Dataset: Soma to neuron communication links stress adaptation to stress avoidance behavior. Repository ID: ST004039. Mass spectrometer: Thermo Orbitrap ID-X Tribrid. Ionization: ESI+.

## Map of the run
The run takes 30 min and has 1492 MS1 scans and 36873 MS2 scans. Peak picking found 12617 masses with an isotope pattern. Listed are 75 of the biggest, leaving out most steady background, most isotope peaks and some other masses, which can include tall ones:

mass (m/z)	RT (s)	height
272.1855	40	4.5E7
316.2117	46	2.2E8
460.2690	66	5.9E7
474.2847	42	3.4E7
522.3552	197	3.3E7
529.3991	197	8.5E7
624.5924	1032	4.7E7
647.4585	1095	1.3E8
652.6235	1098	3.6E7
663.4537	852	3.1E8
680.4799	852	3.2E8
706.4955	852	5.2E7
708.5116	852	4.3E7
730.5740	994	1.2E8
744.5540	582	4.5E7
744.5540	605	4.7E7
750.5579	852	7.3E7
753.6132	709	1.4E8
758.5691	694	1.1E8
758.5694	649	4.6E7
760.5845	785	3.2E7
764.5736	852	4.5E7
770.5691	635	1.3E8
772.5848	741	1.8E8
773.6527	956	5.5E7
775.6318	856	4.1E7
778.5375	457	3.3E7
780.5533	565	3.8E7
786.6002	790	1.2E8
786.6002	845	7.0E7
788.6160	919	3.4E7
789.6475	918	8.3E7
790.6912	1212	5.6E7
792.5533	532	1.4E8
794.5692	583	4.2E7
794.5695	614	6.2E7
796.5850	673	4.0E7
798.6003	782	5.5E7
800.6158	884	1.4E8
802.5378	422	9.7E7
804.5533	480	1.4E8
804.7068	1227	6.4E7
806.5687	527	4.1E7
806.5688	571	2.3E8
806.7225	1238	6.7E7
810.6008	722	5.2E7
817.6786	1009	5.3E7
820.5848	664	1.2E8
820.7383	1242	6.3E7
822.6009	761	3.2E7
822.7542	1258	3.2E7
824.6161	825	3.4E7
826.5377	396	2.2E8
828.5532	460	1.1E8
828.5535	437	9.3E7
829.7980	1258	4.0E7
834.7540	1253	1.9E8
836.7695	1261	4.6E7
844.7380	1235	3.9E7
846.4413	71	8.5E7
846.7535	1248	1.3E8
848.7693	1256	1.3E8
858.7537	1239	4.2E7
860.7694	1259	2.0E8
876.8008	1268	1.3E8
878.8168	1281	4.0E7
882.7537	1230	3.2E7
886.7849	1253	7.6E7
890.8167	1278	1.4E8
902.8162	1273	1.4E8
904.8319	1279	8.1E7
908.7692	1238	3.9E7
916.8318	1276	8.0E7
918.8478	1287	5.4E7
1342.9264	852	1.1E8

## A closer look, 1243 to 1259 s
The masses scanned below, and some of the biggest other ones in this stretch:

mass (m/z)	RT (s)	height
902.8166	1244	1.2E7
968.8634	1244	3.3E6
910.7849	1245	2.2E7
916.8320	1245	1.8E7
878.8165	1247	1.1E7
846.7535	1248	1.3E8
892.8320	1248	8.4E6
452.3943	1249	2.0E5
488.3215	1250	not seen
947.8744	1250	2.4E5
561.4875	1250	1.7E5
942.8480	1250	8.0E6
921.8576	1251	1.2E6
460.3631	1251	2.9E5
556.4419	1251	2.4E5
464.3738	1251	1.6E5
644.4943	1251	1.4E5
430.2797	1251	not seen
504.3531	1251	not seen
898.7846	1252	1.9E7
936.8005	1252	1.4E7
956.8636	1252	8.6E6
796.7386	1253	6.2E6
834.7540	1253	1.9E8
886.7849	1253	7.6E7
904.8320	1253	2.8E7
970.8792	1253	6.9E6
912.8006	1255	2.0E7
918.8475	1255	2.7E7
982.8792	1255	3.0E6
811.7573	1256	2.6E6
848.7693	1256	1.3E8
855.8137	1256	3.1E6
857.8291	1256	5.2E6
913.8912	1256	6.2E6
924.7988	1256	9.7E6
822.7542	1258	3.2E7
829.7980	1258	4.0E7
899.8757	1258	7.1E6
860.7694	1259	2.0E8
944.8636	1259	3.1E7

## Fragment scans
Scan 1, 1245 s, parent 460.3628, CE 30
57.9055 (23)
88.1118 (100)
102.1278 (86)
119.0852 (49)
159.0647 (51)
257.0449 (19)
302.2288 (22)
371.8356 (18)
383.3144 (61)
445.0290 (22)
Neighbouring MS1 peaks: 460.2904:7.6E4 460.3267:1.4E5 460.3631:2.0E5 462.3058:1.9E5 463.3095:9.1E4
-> The ion is C25H50NO6+.
Peak formulas, by exact mass:
- m/z 383.3144 C23H43O4+ loss of C2H7NO2
- m/z 159.0647 C7H11O4+
- m/z 119.0852 C9H11+

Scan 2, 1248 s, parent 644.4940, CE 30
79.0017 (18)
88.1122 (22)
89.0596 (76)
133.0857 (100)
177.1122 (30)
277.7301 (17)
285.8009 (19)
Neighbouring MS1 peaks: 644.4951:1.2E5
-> The ion is C32H70NO11+. Likely class: Organooxygen compounds.
Peak formulas, by exact mass:
- m/z 177.1122 C8H17O4+
- m/z 133.0857 C6H13O3+
- m/z 89.0596 C4H9O2+

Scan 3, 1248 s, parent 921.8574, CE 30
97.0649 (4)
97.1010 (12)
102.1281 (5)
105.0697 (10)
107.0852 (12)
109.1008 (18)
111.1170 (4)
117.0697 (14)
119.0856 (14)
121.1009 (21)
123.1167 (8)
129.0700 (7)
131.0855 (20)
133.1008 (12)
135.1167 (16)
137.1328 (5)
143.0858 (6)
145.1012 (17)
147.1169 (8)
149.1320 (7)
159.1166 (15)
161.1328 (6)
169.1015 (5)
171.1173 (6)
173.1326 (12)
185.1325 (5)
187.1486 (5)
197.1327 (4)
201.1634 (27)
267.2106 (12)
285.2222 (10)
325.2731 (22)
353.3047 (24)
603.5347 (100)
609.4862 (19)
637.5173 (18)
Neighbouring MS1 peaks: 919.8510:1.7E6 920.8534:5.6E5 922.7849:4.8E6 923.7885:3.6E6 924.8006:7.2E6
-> Low-mass fragments fit 173.1326 C13H17+, 159.1166 C12H15+, 149.1320 C11H17+, 147.1169 C11H15+, 145.1012 C11H13+, 135.1167 C10H15+, 133.1008 C10H13+, 131.0855 C10H11+, 129.0700 C10H9+, 123.1167 C9H15+, 121.1009 C9H13+, 119.0856 C9H11+, 117.0697 C9H9+, 109.1008 C8H13+, 107.0852 C8H11+, 105.0697 C8H9+, 97.1010 C7H13+.

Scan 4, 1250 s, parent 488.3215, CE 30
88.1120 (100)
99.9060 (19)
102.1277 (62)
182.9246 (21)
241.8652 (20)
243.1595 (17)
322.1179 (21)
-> Low-mass fragments fit 102.1277 C6H16N+, 88.1120 C5H14N+. Tentative formulas, best first: C25H46NO8+ 0.23.

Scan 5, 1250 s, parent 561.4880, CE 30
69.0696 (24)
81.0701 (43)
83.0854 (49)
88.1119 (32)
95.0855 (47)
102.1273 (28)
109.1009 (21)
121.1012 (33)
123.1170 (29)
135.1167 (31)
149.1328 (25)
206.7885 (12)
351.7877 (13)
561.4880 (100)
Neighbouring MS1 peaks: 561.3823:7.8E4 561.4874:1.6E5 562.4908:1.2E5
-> Tentative composition C36H65O4+.
Peak formulas, by exact mass:
- m/z 561.4880 precursor
- m/z 149.1328 C11H17+
- m/z 135.1167 C10H15+
- m/z 123.1170 C9H15+
- m/z 121.1012 C9H13+
- m/z 109.1009 C8H13+
- m/z 95.0855 C7H11+
- m/z 83.0854 C6H11+
- m/z 81.0701 C6H9+
- m/z 69.0696 C5H9+

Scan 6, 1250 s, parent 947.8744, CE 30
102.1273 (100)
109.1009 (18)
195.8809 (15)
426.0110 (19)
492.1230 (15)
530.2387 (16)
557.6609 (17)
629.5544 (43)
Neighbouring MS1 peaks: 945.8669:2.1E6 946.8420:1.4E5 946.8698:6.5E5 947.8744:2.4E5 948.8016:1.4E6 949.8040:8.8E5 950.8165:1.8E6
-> Low-mass fragments fit 109.1009 C8H13+, 102.1273 C6H16N+.

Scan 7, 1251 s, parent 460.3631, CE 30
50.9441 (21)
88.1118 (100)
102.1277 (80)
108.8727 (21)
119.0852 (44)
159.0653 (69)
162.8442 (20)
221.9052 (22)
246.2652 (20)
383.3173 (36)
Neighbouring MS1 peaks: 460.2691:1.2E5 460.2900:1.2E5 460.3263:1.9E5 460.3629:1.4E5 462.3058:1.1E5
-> The ion is C25H50NO6+.
Peak formulas, by exact mass:
- m/z 159.0653 C7H11O4+
- m/z 119.0852 C9H11+

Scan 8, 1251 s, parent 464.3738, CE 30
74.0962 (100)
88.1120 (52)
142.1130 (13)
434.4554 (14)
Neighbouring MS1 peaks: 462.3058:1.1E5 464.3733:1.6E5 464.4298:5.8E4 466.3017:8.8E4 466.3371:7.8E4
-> Tentative composition C28H50NO4+.
Peak formulas, by exact mass:
- m/z 88.1120 C5H14N+
- m/z 74.0962 C4H12N+

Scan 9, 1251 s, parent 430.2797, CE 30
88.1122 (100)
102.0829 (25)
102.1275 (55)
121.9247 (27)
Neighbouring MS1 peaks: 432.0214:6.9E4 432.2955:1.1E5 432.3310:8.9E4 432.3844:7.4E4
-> Tentative composition C22H40NO7+.
Peak formulas, by exact mass:
- m/z 102.1275 C6H16N+
- m/z 88.1122 C5H14N+

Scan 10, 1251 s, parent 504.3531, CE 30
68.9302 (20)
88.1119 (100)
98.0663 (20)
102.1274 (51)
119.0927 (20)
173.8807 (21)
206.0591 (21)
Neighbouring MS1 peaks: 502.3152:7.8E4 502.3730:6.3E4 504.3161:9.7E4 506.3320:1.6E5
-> Low-mass fragments fit 102.1274 C6H16N+, 88.1119 C5H14N+. Tentative formulas, best first: C26H50NO8+ 0.40.

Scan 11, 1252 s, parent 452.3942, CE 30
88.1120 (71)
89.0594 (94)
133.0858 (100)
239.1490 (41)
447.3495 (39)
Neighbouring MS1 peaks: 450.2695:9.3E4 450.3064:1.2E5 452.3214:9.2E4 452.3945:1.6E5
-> Tentative composition C24H54NO6+.
Peak formulas, by exact mass:
- m/z 239.1490 C10H23O6+

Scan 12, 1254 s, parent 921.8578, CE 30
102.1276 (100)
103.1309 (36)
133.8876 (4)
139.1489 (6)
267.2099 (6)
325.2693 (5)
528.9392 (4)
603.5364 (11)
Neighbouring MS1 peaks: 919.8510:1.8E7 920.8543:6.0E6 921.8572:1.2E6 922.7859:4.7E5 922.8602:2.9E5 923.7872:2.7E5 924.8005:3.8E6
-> The ion is C57H113N2O6+. This ion alone may not settle the call.
Peak formulas, by exact mass:
- m/z 267.2099 C20H27+
- m/z 102.1276 C6H16N+

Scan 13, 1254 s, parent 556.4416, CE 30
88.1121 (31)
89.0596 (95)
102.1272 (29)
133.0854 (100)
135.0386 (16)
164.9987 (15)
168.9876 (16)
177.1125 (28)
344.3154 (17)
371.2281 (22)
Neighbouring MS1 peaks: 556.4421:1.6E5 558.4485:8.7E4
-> The ion is C28H62NO9+.
Peak formulas, by exact mass:
- m/z 177.1125 C8H17O4+
- m/z 133.0854 C6H13O3+
- m/z 89.0596 C4H9O2+

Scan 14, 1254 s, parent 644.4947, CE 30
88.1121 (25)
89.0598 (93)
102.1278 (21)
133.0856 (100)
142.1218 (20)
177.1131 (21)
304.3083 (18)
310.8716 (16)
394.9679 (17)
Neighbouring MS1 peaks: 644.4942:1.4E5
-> The ion is C32H70NO11+. Likely class: Organooxygen compounds.
Peak formulas, by exact mass:
- m/z 133.0856 C6H13O3+
- m/z 89.0598 C4H9O2+

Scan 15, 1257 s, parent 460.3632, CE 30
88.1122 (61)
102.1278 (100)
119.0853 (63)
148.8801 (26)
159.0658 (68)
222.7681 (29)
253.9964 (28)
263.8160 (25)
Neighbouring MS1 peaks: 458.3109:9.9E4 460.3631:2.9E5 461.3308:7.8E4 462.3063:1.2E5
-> The ion is C25H50NO6+. This scan alone may not settle the call.
Peak formulas, by exact mass:
- m/z 159.0658 C7H11O4+
- m/z 119.0853 C9H11+

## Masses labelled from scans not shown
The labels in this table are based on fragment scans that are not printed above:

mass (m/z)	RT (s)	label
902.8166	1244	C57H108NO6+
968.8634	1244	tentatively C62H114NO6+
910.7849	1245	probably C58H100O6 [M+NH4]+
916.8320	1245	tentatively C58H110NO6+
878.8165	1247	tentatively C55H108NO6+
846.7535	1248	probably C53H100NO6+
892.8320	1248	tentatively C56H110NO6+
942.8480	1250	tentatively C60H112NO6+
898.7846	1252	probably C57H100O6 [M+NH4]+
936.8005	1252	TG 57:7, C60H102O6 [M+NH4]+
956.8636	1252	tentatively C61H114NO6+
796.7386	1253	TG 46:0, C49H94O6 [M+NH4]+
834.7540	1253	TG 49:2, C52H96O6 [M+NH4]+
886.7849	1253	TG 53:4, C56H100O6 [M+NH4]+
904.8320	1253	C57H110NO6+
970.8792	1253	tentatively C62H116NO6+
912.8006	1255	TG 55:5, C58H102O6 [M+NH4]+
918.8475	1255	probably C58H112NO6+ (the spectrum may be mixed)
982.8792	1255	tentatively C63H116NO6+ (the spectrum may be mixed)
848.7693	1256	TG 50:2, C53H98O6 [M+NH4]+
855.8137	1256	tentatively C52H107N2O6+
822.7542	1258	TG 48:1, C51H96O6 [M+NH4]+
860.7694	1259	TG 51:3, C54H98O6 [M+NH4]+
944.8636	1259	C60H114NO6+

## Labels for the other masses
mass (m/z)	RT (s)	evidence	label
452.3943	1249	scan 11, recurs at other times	tentatively C24H54NO6+ (perhaps background, or a peak's tail)
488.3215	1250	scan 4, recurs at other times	not assigned (perhaps background, or a peak's tail)
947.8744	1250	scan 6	not assigned
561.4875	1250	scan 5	tentatively C36H65O4+
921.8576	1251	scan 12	probably C57H113N2O6+
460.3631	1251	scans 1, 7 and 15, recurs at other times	C25H50NO6+ (perhaps background, or a peak's tail)
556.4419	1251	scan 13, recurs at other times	C28H62NO9+ (perhaps background, or a peak's tail)
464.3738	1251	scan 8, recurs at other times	tentatively C28H50NO4+ (perhaps background, or a peak's tail)
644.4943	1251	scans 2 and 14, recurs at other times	C32H70NO11+ (perhaps background, or a peak's tail)
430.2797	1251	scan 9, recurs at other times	tentatively C22H40NO7+ (not in the survey scan, so doubtful) (perhaps background, or a peak's tail)
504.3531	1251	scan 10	not assigned
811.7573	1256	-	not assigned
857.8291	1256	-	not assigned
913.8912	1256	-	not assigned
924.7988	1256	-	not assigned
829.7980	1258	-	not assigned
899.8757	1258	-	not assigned